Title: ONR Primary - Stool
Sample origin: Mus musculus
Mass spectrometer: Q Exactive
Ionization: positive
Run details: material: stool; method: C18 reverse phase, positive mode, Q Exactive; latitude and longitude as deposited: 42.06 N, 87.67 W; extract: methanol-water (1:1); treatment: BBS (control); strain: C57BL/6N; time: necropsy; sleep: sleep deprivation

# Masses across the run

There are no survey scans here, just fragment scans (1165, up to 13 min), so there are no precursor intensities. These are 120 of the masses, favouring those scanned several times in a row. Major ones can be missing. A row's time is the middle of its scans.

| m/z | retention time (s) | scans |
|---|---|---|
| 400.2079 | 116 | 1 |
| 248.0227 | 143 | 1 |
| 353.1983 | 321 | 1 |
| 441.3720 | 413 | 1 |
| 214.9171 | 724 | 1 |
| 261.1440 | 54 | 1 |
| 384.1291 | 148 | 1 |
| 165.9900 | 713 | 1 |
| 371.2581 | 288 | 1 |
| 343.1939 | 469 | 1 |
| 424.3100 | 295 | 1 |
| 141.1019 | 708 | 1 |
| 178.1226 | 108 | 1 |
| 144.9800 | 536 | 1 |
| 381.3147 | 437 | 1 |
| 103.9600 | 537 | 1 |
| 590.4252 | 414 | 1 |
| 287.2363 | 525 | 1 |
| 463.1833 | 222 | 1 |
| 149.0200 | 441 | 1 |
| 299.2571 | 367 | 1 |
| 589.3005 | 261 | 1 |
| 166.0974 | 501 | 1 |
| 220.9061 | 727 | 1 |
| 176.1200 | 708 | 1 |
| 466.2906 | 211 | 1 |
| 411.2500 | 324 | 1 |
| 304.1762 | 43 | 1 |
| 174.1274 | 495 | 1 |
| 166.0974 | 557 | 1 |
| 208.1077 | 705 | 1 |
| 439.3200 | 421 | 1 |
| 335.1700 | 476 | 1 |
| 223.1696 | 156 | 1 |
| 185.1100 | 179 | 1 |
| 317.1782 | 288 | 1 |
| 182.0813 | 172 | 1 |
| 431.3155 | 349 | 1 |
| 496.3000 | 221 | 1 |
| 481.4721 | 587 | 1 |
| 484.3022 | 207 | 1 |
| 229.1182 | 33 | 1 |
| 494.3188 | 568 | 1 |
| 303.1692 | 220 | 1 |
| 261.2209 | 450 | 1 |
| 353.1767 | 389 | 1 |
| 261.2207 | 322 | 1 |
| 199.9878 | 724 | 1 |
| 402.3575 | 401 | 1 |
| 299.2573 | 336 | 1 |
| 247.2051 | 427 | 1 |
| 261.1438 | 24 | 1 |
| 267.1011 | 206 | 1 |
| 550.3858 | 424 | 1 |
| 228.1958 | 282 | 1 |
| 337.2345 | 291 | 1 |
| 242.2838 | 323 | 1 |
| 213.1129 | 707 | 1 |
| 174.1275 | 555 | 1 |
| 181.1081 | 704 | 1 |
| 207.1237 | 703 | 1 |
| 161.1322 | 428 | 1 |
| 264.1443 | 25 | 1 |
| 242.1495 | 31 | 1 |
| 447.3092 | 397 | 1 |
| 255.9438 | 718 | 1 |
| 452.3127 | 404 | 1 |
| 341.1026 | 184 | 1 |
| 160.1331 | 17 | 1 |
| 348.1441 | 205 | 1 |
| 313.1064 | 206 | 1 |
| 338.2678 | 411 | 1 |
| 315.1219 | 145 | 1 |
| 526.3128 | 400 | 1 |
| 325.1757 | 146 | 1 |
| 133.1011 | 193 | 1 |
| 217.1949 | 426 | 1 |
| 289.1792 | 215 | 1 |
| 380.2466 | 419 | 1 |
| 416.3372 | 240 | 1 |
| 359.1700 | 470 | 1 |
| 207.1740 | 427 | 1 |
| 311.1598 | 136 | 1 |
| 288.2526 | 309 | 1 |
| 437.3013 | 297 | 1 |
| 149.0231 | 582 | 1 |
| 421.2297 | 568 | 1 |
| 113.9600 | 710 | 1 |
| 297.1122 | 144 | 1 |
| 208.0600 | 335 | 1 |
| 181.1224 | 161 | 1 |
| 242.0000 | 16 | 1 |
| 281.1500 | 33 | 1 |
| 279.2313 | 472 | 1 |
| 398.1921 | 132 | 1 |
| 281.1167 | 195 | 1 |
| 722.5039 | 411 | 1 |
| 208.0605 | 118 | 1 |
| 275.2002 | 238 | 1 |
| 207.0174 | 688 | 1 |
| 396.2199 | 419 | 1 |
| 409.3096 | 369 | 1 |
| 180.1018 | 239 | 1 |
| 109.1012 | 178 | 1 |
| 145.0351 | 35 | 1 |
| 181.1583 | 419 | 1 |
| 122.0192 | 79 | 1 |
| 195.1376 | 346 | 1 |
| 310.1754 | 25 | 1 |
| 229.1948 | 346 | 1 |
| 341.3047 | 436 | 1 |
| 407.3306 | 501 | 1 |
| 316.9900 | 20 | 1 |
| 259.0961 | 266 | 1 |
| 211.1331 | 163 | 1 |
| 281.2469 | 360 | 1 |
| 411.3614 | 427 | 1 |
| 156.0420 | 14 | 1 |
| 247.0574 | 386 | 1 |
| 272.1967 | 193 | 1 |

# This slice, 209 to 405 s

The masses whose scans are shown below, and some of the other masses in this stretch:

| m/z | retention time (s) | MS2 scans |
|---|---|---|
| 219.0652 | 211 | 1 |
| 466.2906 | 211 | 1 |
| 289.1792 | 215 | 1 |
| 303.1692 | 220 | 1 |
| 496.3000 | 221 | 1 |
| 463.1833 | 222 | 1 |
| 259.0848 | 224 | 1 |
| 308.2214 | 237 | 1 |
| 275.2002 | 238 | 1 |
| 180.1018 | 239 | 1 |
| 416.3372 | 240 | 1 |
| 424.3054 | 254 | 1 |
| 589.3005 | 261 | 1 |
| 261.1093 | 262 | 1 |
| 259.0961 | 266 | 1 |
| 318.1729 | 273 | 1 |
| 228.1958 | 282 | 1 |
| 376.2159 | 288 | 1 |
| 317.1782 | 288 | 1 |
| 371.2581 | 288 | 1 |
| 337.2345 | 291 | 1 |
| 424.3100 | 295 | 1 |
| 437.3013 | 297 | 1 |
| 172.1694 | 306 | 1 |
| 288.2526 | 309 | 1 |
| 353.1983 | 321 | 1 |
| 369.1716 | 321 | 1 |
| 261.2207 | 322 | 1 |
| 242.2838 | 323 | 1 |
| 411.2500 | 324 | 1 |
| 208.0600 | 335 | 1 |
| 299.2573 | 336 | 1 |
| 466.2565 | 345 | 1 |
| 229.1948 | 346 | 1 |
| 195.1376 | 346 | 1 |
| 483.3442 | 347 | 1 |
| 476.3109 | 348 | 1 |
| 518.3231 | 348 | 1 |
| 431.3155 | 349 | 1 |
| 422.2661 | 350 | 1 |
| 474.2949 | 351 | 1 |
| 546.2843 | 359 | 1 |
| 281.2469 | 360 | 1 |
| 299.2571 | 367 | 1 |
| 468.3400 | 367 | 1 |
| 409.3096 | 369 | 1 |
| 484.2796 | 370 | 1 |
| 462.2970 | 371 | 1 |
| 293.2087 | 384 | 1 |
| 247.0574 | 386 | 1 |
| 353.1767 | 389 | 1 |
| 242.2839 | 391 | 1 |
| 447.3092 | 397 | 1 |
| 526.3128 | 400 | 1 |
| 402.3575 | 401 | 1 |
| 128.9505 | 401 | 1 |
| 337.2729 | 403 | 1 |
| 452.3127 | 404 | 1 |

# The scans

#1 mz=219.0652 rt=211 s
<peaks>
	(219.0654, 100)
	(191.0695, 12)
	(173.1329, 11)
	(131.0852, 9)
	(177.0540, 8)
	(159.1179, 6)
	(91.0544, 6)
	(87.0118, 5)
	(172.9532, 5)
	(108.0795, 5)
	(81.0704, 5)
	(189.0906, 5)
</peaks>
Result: Best ion formula, uncertain: C12H11O4+.

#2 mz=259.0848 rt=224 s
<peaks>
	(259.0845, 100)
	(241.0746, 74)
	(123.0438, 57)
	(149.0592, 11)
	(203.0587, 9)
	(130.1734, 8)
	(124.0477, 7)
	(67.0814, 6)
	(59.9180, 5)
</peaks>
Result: Neutral losses: H2O to 241.0746. By mass alone: 123.0438 C7H7O2+.

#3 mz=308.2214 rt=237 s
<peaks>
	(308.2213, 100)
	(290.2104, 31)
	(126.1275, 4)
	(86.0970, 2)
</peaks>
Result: Ion C18H30NO3+, likely [M+H]+ of C18H29NO3; structure open. Confidence 0.90.
Annotated peaks: 86.0970 C5H12N+; 126.1275 C8H16N+; 290.2104 C18H28NO2+; 308.2213 C18H30NO3+ precursor
Ranked candidates for C18H29NO3 [M+H]+: O=C(O)CC1(CN2CC3(CCCCC3)CC2=O)CCCCC1, p=20%; something else, p=80%

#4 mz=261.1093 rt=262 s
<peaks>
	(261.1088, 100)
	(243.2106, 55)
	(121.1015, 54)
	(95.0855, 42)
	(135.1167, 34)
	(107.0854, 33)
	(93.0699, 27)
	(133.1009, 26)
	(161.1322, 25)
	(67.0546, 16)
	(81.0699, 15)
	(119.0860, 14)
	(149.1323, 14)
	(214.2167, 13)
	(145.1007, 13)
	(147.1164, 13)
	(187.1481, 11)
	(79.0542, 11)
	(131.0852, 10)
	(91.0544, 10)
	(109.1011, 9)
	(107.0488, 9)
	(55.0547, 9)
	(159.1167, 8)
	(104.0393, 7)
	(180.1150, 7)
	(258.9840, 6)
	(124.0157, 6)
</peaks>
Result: Ion C13H18NaO4+, likely [M+Na]+ of C13H18O4; structure open. Confidence 0.73.
Annotated peaks: 55.0547 C4H7+; 67.0546 C5H7+; 79.0542 C6H7+; 81.0699 C6H9+; 91.0544 C7H7+; 93.0699 C7H9+; 95.0855 C7H11+; 107.0488 C7H7O+; 107.0854 C8H11+; 109.1011 C8H13+; 119.0860 C9H11+; 121.1015 C9H13+; 124.0157 C6H4O3+•; 131.0852 C10H11+; 133.1009 C10H13+; 135.1167 C10H15+; 145.1007 C11H13+; 147.1164 C11H15+; 149.1323 C11H17+; 159.1167 C12H15+; 180.1150 C11H16O2+•; 261.1088 C13H18NaO4+ precursor

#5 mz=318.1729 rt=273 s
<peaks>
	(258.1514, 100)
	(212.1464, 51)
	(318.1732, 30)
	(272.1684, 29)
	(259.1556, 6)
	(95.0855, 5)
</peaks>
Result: Ion C15H28NO4S+, likely [M+H]+ of C15H27NO4S; structure open. Confidence 0.82. Likely class: Carboxylic acids and derivatives.
Annotated peaks: 95.0855 C7H11+; 212.1464 C12H22NS+; 258.1514 C13H24NO2S+; 272.1684 C14H26NO2S+; 318.1732 C15H28NO4S+ precursor

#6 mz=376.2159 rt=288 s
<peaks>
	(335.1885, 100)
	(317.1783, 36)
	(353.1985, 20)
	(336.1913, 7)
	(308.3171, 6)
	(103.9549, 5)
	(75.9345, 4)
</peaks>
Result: Not annotated.

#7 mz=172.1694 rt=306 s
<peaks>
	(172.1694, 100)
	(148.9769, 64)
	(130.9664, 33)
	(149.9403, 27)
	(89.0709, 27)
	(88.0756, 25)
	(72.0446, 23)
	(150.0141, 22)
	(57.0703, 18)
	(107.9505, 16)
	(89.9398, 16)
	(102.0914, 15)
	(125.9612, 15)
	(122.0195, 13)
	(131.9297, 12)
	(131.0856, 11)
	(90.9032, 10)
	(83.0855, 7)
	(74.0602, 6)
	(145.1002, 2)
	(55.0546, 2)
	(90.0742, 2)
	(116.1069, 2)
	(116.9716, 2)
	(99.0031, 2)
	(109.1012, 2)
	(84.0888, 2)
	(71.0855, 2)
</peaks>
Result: Best ion formula, uncertain: C10H22NO+. Some main peaks are unassigned, so the spectrum may be mixed.

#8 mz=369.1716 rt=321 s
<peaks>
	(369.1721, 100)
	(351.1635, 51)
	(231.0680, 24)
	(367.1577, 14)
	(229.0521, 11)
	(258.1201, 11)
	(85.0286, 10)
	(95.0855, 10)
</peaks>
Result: Probably not a sample metabolite as such: iron adduct ion, FeC18H33O4+. Confidence 0.64.

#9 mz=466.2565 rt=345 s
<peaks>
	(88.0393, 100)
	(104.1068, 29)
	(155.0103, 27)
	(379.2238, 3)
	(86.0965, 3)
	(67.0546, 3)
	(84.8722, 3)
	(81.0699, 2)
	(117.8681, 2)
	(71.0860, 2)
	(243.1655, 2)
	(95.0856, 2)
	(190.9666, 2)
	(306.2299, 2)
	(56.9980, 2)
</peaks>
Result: Best ion formula, uncertain: C21H41NO8P+. This ion alone may not settle the call. Confidence 0.69.
Annotated peaks: 88.0393 C3H6NO2+; 104.1068 C5H14NO+; 155.0103 C3H8O5P+

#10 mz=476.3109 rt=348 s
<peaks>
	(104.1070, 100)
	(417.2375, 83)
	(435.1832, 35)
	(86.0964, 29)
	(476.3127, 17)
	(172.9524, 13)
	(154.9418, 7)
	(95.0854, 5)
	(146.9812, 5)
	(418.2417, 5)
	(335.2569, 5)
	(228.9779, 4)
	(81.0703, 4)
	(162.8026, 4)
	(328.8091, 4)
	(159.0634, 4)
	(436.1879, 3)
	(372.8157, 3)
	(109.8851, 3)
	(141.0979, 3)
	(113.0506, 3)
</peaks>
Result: Probably LPC O-14:0, C22H48NO6P, as [M+Na]+. Confidence 0.80.
Annotated peaks: 81.0703 C6H9+; 86.0964 C5H12N+; 95.0854 C7H11+; 104.1070 C5H14NO+; 146.9812 C2H5NaO4P+; 417.2375 C19H39NaO6P+; 476.3127 C22H48NNaO6P+ precursor

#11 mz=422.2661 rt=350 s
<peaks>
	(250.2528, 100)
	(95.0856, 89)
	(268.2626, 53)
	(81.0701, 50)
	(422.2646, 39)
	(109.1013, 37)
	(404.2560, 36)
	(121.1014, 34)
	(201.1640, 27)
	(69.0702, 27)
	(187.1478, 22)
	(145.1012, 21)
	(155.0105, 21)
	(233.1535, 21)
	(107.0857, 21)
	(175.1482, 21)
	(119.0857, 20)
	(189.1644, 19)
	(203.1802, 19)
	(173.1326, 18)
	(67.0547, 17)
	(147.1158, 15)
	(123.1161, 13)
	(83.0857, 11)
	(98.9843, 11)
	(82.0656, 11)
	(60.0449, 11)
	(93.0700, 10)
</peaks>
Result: Best ion formula, uncertain: C20H41NO6P+. Confidence 0.69.
Annotated peaks: 60.0449 C2H6NO+; 67.0547 C5H7+; 69.0702 C5H9+; 81.0701 C6H9+; 82.0656 C5H8N+; 83.0857 C6H11+; 93.0700 C7H9+; 95.0856 C7H11+; 98.9843 H4O4P+; 107.0857 C8H11+; 109.1013 C8H13+; 119.0857 C9H11+; 121.1014 C9H13+; 123.1161 C9H15+; 145.1012 C11H13+; 147.1158 C11H15+; 155.0105 C3H8O5P+; 173.1326 C13H17+; 175.1482 C13H19+; 187.1478 C14H19+; 189.1644 C14H21+; 201.1640 C15H21+; 203.1802 C15H23+; 250.2528 C17H32N+; 268.2626 C17H34NO+; 404.2560 C20H39NO5P+; 422.2646 C20H41NO6P+ precursor

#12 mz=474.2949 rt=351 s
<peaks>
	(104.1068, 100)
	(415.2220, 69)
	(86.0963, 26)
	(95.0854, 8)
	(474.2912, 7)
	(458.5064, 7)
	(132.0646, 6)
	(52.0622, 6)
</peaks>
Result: Tentatively the lipid LPC O-14:1 (C22H46NO6P, [M+Na]+). Confidence 0.64.
Annotated peaks: 86.0963 C5H12N+; 95.0854 C7H11+; 104.1068 C5H14NO+; 132.0646 C5H10NO3+; 415.2220 C19H37NaO6P+; 474.2912 C22H46NNaO6P+ precursor

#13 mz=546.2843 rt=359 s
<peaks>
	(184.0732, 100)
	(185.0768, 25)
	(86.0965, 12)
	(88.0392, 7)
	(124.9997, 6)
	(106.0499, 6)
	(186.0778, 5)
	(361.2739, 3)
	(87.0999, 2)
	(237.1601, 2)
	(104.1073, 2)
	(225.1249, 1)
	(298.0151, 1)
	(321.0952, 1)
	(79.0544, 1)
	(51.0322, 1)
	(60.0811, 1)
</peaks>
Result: By mass alone: 106.0499 C3H8NO3+, 88.0392 C3H6NO2+, 86.0965 C5H12N+.

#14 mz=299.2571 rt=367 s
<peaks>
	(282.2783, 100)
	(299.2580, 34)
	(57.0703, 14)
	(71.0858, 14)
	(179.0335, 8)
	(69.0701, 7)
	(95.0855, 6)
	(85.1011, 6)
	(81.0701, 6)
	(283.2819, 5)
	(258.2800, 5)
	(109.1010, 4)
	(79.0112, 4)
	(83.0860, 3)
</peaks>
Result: Ion formula C18H35O3+; adduct and structure open. This scan alone may not settle the call. Some main peaks are unassigned, so the spectrum may be mixed.

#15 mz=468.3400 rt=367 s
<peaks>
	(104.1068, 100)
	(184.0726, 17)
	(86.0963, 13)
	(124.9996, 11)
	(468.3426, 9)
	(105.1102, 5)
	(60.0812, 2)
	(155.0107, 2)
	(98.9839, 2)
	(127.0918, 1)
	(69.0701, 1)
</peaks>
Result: By mass alone: 104.1068 C5H14NO+, 86.0963 C5H12N+. Commonly read as 104.1068 (choline), though other structures fit.

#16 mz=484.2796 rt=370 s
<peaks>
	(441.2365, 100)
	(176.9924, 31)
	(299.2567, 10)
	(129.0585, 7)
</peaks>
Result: Tentatively the lipid LPE O-18:3 (C23H44NO6P, [M+Na]+). Confidence 0.53.
Annotated peaks: 176.9924 C3H7NaO5P+; 299.2567 C18H35O3+; 441.2365 C21H39NaO6P+

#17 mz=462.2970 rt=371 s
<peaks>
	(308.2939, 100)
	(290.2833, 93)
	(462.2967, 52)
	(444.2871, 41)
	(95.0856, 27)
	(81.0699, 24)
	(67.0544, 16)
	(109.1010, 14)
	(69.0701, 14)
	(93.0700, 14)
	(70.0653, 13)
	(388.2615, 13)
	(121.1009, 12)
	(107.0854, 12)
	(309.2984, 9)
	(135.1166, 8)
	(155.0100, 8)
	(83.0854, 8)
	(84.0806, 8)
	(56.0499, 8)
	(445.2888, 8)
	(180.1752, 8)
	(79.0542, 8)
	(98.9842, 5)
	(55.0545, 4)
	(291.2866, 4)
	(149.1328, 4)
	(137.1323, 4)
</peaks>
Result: Appears at about the same time as scan 16, and together they fit one molecule, C23H44NO6P, as [M+Na]+ there and [M+H]+ here. Probably LPE O-18:3, C23H44NO6P, as [M+H]+. Confidence 0.85.
Annotated peaks: 55.0545 C4H7+; 56.0499 C3H6N+; 67.0544 C5H7+; 69.0701 C5H9+; 70.0653 C4H8N+; 79.0542 C6H7+; 81.0699 C6H9+; 83.0854 C6H11+; 84.0806 C5H10N+; 93.0700 C7H9+; 95.0856 C7H11+; 98.9842 H4O4P+; 107.0854 C8H11+; 109.1010 C8H13+; 121.1009 C9H13+; 135.1166 C10H15+; 155.0100 C3H8O5P+; 180.1752 C12H22N+; 290.2833 C20H36N+; 308.2939 C20H38NO+; 388.2615 C20H39NO4P+; 444.2871 C23H43NO5P+; 462.2967 C23H45NO6P+ precursor

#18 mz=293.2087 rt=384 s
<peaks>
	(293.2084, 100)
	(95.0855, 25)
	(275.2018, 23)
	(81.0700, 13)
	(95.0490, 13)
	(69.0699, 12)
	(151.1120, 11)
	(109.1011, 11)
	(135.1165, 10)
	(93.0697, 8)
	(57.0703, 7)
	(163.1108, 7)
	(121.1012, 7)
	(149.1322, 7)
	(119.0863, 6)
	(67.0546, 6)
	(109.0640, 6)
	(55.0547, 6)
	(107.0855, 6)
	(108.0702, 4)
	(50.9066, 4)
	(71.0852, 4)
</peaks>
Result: By mass alone: 109.1011 C8H13+, 95.0855 C7H11+, 93.0697 C7H9+, 81.0700 C6H9+, 71.0852 C5H11+, 69.0699 C5H9+, 67.0546 C5H7+, 57.0703 C4H9+, 55.0547 C4H7+.

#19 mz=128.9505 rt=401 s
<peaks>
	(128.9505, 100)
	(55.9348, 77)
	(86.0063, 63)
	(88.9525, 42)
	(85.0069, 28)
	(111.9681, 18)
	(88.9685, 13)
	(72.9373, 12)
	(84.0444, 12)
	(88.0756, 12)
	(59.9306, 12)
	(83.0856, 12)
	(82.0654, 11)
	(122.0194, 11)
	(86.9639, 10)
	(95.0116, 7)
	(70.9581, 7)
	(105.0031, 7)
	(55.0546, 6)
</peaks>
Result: Reads as inorganic or metal-containing ion. Confidence 0.80.

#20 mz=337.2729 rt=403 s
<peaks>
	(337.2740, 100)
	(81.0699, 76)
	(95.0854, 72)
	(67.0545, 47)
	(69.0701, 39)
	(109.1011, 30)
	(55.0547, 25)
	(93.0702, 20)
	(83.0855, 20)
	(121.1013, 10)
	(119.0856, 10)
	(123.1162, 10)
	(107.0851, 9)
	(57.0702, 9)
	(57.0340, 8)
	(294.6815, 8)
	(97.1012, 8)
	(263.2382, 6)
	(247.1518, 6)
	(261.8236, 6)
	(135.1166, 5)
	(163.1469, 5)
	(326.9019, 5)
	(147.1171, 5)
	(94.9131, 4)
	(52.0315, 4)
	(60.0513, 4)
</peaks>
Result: Tentatively the lipid MG 18:2 (C21H38O4, [M+H-H2O]+). Confidence 0.53.
Annotated peaks: 55.0547 C4H7+; 57.0340 C3H5O+; 57.0702 C4H9+; 67.0545 C5H7+; 69.0701 C5H9+; 81.0699 C6H9+; 83.0855 C6H11+; 93.0702 C7H9+; 95.0854 C7H11+; 97.1012 C7H13+; 107.0851 C8H11+; 109.1011 C8H13+; 119.0856 C9H11+; 121.1013 C9H13+; 123.1162 C9H15+; 135.1166 C10H15+; 147.1171 C11H15+; 337.2740 C21H37O3+ precursor

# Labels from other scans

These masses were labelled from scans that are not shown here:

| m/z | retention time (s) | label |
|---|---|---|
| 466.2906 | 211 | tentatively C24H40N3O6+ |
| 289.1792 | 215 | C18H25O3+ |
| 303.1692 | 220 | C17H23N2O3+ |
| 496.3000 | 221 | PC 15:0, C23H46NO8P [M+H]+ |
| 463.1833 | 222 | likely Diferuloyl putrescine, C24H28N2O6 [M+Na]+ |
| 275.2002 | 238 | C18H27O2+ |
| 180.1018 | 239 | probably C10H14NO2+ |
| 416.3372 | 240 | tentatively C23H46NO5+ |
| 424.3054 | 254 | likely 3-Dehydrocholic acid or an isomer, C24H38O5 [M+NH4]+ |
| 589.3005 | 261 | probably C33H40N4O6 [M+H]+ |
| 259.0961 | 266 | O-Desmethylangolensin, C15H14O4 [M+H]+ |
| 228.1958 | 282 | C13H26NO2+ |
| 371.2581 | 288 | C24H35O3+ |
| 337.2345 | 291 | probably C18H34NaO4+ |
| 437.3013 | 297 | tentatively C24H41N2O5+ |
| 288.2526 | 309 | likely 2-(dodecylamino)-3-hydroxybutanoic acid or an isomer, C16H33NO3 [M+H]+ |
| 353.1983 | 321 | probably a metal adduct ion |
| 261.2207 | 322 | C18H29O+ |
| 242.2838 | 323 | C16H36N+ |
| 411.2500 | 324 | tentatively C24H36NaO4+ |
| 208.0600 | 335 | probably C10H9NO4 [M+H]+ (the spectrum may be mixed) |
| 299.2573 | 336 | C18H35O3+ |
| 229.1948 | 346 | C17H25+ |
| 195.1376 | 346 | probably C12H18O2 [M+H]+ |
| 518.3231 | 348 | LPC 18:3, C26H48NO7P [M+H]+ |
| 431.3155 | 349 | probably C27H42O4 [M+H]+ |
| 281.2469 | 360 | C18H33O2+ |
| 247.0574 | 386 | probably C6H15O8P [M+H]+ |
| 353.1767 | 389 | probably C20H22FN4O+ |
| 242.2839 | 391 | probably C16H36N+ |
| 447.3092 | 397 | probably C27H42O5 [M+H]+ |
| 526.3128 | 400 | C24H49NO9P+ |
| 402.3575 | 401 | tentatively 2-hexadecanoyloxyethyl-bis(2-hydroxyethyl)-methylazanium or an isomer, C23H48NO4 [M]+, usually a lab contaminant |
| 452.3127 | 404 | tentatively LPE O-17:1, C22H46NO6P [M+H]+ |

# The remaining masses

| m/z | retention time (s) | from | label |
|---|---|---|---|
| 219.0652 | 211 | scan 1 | tentatively C12H11O4+ |
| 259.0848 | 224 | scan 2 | unknown |
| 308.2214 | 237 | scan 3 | probably C18H29NO3 [M+H]+ |
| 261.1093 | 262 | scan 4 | probably C13H18O4 [M+Na]+ |
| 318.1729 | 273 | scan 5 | probably C15H27NO4S [M+H]+ |
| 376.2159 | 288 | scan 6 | unknown |
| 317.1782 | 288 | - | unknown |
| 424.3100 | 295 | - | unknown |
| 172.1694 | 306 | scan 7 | tentatively C10H22NO+ (the spectrum may be mixed) |
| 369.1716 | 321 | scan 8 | probably an iron adduct ion |
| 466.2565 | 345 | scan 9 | tentatively C21H41NO8P+ |
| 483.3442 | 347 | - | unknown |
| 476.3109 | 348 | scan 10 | likely LPC O-14:0, C22H48NO6P [M+Na]+ |
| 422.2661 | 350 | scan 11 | tentatively C20H41NO6P+ |
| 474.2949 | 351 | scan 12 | tentatively LPC O-14:1, C22H46NO6P [M+Na]+ |
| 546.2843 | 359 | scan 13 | unknown |
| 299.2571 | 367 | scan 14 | probably C18H35O3+ (the spectrum may be mixed) |
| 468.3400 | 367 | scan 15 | unknown |
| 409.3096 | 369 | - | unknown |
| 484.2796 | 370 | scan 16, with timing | probably [M+Na]+ of the molecule that gives 462.2970 (likely LPE O-18:3) |
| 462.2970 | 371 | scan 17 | likely LPE O-18:3, C23H44NO6P [M+H]+ |
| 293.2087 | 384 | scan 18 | unknown |
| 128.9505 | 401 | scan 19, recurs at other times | probably an inorganic or metal-containing ion (perhaps background, or a peak's tail) |
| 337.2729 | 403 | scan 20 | tentatively MG 18:2, C21H38O4 [M+H-H2O]+ |

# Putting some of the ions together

- At 371 s, 2 masses probably come from one molecule, likely LPE O-18:3 (C23H44NO6P): 462.2970 [M+H]+ and 484.2796 [M+Na]+.